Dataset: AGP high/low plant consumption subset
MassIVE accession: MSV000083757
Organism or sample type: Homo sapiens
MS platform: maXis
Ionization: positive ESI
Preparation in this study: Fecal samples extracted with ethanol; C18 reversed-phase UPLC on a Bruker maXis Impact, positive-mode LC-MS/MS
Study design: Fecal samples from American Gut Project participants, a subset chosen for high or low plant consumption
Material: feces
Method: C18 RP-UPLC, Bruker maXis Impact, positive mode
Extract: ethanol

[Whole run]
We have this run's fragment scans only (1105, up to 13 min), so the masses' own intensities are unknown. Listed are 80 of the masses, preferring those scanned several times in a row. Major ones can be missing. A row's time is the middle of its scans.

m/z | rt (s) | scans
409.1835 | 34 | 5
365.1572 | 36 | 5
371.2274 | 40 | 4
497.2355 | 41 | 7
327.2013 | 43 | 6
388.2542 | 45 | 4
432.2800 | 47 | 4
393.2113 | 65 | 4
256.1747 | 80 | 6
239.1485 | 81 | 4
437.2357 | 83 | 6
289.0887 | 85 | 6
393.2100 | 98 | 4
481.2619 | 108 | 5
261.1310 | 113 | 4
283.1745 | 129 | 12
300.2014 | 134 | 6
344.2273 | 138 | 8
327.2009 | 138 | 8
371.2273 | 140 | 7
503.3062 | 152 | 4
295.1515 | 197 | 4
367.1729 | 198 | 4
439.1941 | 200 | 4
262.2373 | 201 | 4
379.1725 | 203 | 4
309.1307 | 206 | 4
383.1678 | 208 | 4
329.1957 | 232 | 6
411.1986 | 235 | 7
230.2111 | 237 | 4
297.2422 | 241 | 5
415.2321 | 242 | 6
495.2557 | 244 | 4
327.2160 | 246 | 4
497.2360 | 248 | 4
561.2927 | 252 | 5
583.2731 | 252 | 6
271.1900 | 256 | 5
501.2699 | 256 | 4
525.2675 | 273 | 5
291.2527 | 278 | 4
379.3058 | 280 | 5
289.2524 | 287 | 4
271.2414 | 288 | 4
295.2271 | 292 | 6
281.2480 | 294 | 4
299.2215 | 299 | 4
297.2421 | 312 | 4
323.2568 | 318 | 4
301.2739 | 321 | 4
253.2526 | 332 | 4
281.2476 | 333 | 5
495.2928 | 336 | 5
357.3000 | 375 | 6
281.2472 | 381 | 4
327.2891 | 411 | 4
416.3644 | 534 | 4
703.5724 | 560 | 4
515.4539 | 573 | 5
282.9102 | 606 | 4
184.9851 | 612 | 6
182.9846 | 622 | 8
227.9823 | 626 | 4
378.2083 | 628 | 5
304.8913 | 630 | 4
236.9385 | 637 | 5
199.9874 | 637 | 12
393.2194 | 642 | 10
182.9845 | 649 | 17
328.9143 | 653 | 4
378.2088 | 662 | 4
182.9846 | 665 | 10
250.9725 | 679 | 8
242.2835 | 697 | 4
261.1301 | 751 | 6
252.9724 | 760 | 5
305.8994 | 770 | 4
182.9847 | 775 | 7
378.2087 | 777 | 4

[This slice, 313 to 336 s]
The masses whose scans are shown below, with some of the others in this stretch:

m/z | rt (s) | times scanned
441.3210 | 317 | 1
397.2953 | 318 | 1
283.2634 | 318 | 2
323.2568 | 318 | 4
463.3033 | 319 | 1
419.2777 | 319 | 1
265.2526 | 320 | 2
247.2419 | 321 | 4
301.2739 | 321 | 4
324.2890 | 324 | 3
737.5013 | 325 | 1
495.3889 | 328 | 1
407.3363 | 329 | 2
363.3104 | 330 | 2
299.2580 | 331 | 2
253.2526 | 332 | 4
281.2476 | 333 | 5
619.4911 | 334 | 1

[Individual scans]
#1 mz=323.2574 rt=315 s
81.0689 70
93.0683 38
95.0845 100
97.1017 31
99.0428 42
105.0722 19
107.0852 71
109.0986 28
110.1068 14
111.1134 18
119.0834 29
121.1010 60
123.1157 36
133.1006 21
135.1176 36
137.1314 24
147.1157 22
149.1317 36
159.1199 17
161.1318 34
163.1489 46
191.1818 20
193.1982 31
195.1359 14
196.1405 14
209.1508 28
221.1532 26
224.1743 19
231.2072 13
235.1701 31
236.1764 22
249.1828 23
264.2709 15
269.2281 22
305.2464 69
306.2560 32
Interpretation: The ion is C20H35O3+. Confidence 1.00.
Peaks: 81.0689: C6H9+; 95.0845: C7H11+; 99.0428: C5H7O2+; 107.0852: C8H11+; 121.1010: C9H13+; 123.1157: C9H15+; 133.1006: C10H13+; 137.1314: C10H17+; 147.1157: C11H15+; 149.1317: C11H17+; 161.1318: C12H17+; 195.1359: C12H19O2+; 236.1764: C15H24O2+•; 249.1828: C16H25O2+ (C4H10O lost); 305.2464: C20H33O2+ (H2O lost)

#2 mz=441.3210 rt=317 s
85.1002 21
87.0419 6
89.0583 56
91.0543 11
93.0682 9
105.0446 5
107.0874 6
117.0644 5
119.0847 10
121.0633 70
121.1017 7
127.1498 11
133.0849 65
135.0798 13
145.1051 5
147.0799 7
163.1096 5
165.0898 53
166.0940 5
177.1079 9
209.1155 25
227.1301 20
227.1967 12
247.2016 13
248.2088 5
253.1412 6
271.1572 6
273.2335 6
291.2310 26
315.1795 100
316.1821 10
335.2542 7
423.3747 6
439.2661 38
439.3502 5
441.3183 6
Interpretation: The ion is C25H45O6+. Confidence 0.99.
Peaks: 85.1002: C6H13+; 91.0543: C7H7+; 119.0847: C9H11+; 121.0633: C8H9O+; 135.0798: C9H11O+; 147.0799: C10H11O+; 165.0898: C10H13O2+; 209.1155: C12H17O3+; 253.1412: C14H21O4+; 291.2310: C19H31O2+; 441.3183: precursor

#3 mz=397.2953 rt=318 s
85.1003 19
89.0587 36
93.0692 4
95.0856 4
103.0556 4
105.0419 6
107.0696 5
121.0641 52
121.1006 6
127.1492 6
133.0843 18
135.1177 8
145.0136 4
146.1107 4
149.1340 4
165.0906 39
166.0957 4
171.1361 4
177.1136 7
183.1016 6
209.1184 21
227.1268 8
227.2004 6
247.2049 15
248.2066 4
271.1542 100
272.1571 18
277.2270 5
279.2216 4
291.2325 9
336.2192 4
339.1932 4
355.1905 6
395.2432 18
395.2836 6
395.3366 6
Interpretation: Ion formula probably C23H41O5+. This scan alone may not settle the call. Confidence 0.87.
Peaks: 85.1003: C6H13+; 95.0856: C7H11+; 107.0696: C4H11O3+; 121.0641: C8H9O+; 121.1006: C9H13+; 165.0906: C10H13O2+; 171.1361: C10H19O2+; 227.1268: C12H19O4+; 247.2049: C17H27O+

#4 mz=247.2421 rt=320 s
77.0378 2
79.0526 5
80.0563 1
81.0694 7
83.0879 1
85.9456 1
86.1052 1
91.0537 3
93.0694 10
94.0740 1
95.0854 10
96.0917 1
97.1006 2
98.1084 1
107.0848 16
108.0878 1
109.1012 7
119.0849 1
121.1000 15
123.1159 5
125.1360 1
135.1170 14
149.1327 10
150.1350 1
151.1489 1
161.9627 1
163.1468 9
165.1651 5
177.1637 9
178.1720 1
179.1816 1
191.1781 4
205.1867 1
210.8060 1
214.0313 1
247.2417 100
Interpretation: The ion is C18H31+. Confidence 1.00.
Peaks: 77.0378: C6H5+; 81.0694: C6H9+; 91.0537: C7H7+; 93.0694: C7H9+; 95.0854: C7H11+; 97.1006: C7H13+; 107.0848: C8H11+; 109.1012: C8H13+; 119.0849: C9H11+; 121.1000: C9H13+; 123.1159: C9H15+; 163.1468: C12H19+ (C6H12 lost); 191.1781: C14H23+ (C4H8 lost); 247.2417: precursor

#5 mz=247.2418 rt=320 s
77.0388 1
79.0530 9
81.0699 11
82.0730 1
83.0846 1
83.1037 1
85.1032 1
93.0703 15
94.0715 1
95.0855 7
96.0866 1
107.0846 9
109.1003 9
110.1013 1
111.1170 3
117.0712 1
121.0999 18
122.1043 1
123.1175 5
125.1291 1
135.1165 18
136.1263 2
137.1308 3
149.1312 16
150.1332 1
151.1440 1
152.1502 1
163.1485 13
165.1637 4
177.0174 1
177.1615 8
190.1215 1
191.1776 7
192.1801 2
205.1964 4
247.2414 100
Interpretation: The ion is C18H31+. Confidence 1.00.
Peaks: 77.0388: C6H5+; 79.0530: C6H7+; 81.0699: C6H9+; 83.0846: C6H11+; 95.0855: C7H11+; 107.0846: C8H11+; 109.1003: C8H13+; 111.1170: C8H15+; 121.0999: C9H13+; 135.1165: C10H15+; 137.1308: C10H17+; 149.1312: C11H17+ (C7H14 lost); 191.1776: C14H23+ (C4H8 lost); 247.2414: precursor

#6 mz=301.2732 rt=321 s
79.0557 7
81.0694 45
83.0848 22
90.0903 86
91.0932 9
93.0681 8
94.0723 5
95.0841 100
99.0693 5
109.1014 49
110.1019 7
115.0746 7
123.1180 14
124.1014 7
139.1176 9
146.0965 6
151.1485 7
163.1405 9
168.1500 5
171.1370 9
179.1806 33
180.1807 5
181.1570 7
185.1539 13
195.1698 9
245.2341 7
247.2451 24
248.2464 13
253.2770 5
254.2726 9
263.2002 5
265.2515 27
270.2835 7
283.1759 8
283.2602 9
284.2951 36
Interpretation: The ion is C18H37O3+. Confidence 0.98.
Peaks: 81.0694: C6H9+; 83.0848: C6H11+; 95.0841: C7H11+; 109.1014: C8H13+; 115.0746: C6H11O2+; 171.1370: C10H19O2+; 265.2515: C18H33O+ (2 H2O lost)
Structure candidates for C18H36O3 [M+H]+, most likely first: 9-hydroxy-octadecanoate, CCCCCCCCCC(O)CCCCCCCC(=O)O (7%); 8-hydroxyoctadecanoic acid, CCCCCCCCCCC(O)CCCCCCC(=O)O (4%); none of these (89%)

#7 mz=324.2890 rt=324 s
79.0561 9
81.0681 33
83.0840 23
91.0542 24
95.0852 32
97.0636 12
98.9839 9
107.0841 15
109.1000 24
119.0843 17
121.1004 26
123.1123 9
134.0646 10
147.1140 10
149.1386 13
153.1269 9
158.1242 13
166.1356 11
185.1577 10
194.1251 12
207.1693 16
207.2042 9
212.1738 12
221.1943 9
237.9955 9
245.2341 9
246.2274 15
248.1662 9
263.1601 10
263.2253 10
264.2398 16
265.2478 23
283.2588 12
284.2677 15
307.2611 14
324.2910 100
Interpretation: Losses from the precursor: NH3 to 307.2611. Small ions: 153.1269 C10H17O+, 121.1004 C9H13+, 119.0843 C9H11+, 109.1000 C8H13+, 95.0852 C7H11+.

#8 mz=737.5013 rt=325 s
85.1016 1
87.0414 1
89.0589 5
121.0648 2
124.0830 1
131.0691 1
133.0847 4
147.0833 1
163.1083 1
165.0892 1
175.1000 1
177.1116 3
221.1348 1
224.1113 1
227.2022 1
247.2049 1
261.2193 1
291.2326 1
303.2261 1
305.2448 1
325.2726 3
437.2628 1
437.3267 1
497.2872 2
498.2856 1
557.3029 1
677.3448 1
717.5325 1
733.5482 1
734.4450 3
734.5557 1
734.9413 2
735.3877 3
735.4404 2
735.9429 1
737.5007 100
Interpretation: Ion formula probably C36H74NaO13+.

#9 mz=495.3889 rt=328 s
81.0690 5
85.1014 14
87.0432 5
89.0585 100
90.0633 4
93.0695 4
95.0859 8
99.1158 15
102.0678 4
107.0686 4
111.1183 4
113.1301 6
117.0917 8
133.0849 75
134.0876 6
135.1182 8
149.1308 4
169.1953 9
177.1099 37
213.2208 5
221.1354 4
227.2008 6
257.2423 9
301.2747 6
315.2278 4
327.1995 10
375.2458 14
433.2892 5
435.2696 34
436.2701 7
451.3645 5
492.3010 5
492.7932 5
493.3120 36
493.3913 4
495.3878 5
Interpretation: Ion formula probably C26H55O8+. This spectrum alone may not be enough to confirm it. Confidence 0.57.
Peaks: 81.0690: C6H9+; 85.1014: C6H13+; 87.0432: C4H7O2+; 89.0585: C4H9O2+; 95.0859: C7H11+; 99.1158: C7H15+; 133.0849: C6H13O3+; 213.2208: C14H29O+; 327.1995: C14H31O8+; 495.3878: precursor
Structure candidates for C26H54O8 [M+H]+, most likely first: Dodecylheptaglycol, CCCCCCCCCCCCOCCOCCOCCOCCOCCOCCOCCO (22%); none of these (78%)

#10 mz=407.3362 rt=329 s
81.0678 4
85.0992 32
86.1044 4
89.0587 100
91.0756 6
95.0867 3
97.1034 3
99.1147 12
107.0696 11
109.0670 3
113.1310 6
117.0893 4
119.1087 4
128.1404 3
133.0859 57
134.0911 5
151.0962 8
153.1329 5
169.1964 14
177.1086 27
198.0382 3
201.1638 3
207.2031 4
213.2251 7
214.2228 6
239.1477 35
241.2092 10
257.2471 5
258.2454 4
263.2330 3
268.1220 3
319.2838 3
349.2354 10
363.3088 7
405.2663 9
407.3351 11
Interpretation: Ion formula probably C22H47O6+. This spectrum alone may not be enough to confirm it. Confidence 0.70.
Peaks: 91.0756: C4H11O2+; 107.0696: C4H11O3+; 113.1310: C8H17+; 151.0962: C6H15O4+; 239.1477: C10H23O6+; 363.3088: C20H43O5+ (C2H4O lost); 407.3351: precursor
Structure candidates for C22H46O6 [M+H]+, most likely first: Laureth-5, CCCCCCCCCCCCOCCOCCOCCOCCOCCO (25%); none of these (75%)

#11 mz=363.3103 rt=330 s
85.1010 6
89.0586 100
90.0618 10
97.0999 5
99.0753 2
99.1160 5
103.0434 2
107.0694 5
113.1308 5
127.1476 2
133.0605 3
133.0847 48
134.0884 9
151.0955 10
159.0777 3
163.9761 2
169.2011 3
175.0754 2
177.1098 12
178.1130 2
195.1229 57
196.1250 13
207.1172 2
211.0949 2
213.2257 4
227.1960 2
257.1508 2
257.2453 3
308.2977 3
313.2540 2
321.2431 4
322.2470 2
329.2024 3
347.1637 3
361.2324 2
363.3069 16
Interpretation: Small ions: 151.0955 C6H15O4+, 133.0847 C6H13O3+, 85.1010 C6H13+. Commonly read as 133.0847 (polyethylene glycol unit), though other structures fit.

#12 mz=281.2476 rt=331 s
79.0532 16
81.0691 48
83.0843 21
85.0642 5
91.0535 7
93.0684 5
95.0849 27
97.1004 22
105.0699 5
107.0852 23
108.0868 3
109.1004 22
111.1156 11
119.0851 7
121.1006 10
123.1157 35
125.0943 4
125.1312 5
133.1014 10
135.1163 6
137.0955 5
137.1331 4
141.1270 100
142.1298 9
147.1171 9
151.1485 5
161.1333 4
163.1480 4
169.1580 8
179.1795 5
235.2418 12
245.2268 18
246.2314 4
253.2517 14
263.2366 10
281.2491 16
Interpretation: The ion is C18H33O2+. Confidence 1.00.
Peaks: 79.0532: C6H7+; 81.0691: C6H9+; 83.0843: C6H11+; 85.0642: C5H9O+; 91.0535: C7H7+; 93.0684: C7H9+; 95.0849: C7H11+; 97.1004: C7H13+; 105.0699: C8H9+; 107.0852: C8H11+; 109.1004: C8H13+; 111.1156: C8H15+; 119.0851: C9H11+; 121.1006: C9H13+; 123.1157: C9H15+; 125.0943: C8H13O+; 125.1312: C9H17+; 135.1163: C10H15+; 137.0955: C9H13O+; 141.1270: C9H17O+; 169.1580: C11H21O+; 253.2517: C17H33O+ (CO lost)

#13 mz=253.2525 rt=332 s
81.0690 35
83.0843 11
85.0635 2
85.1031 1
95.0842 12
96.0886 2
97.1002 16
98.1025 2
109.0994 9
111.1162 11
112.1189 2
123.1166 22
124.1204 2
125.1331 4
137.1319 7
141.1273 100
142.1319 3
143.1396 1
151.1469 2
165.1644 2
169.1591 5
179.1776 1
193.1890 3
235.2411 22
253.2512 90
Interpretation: C17H33O+; most likely C17H32O as [M+H]+. No structure assigned. Confidence 0.90.
Peaks: 81.0690: C6H9+; 83.0843: C6H11+; 95.0842: C7H11+; 97.1002: C7H13+; 111.1162: C8H15+; 123.1166: C9H15+; 137.1319: C10H17+; 141.1273: C9H17O+; 235.2411: C17H31+ (H2O lost); 253.2512: precursor

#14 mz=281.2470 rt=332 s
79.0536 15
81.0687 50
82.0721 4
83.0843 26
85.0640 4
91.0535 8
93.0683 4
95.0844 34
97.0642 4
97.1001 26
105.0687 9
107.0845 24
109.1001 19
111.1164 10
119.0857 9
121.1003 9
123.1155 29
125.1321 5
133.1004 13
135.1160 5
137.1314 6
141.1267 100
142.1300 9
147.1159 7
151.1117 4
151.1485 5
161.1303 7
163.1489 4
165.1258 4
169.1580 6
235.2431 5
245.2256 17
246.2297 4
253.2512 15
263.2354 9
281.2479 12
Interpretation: The ion is C18H33O2+. Confidence 1.00.
Peaks: 79.0536: C6H7+; 81.0687: C6H9+; 83.0843: C6H11+; 91.0535: C7H7+; 93.0683: C7H9+; 95.0844: C7H11+; 97.0642: C6H9O+; 97.1001: C7H13+; 105.0687: C8H9+; 107.0845: C8H11+; 109.1001: C8H13+; 111.1164: C8H15+; 119.0857: C9H11+; 121.1003: C9H13+; 123.1155: C9H15+; 125.1321: C9H17+; 133.1004: C10H13+; 135.1160: C10H15+; 137.1314: C10H17+; 141.1267: C9H17O+; 147.1159: C11H15+; 165.1258: C11H17O+; 169.1580: C11H21O+; 245.2256: C18H29+ (2 H2O lost); 253.2512: C17H33O+ (CO lost); 263.2354: C18H31O+ (H2O lost); 281.2479: precursor

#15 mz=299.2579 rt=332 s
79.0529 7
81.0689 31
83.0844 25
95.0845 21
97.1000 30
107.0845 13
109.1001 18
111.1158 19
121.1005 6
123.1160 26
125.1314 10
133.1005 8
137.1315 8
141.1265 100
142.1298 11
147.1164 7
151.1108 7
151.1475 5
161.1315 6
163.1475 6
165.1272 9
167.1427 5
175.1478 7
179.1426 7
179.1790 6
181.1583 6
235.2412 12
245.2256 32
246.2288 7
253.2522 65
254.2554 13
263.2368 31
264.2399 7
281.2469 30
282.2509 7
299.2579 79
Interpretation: C18H35O3+; most likely C18H34O3 as [M+H]+. No structure assigned. Confidence 0.89. Class: Fatty Acyls.
Peaks: 79.0529: C6H7+; 81.0689: C6H9+; 83.0844: C6H11+; 95.0845: C7H11+; 97.1000: C7H13+; 107.0845: C8H11+; 109.1001: C8H13+; 111.1158: C8H15+; 121.1005: C9H13+; 123.1160: C9H15+; 125.1314: C9H17+; 133.1005: C10H13+; 137.1315: C10H17+; 141.1265: C9H17O+; 147.1164: C11H15+; 151.1108: C10H15O+; 151.1475: C11H19+; 161.1315: C12H17+; 163.1475: C12H19+; 167.1427: C11H19O+; 179.1790: C13H23+; 181.1583: C12H21O+; 235.2412: C17H31+ (CH2O2 + H2O lost); 245.2256: C18H29+ (3 H2O lost); 299.2579: precursor
Structure candidates for C18H34O3 [M+H]+, most likely first: 10-Oxooctadecanoic acid, CCCCCCCCC(=O)CCCCCCCCC(=O)O (26%); FA 18:1+1O, CCCCCCCCC1OC1CCCCCCCC(=O)O (5%); none of these (69%)

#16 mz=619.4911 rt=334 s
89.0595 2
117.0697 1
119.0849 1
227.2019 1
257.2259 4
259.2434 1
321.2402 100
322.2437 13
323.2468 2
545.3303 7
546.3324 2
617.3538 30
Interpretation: Appears at about the same time as scan 15, and the two masses fit one molecule, C18H34O3, as [M+H]+ there and [2M+Na]+ here. That would make the ion C36H68NaO6+.
Peaks: 321.2402: C20H33O3+

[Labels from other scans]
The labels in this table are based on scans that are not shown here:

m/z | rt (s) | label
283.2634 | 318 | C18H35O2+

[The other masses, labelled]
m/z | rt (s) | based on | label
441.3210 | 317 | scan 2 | C25H45O6+
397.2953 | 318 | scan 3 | tentatively C23H41O5+
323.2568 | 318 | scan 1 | C20H35O3+
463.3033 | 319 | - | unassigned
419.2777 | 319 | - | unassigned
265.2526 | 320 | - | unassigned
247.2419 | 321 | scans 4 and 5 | C18H31+
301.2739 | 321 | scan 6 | C18H37O3+
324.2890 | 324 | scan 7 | unassigned
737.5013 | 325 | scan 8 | tentatively C36H74NaO13+
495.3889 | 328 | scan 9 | tentatively C26H55O8+
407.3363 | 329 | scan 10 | tentatively C22H47O6+
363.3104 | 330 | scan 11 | unassigned
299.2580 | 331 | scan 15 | probably C18H34O3 [M+H]+
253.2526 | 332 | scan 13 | probably C17H32O [M+H]+
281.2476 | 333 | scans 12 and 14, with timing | probably [M+H-H2O]+ of the molecule that gives 299.2580 (C18H34O3)
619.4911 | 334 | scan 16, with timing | probably [2M+Na]+ of the molecule that gives 299.2580 (C18H34O3)

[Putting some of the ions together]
- At 331 s, 3 masses probably come from one molecule, C18H34O3: 299.2580 [M+H]+, 281.2476 [M+H-H2O]+ and 619.4911 [2M+Na]+.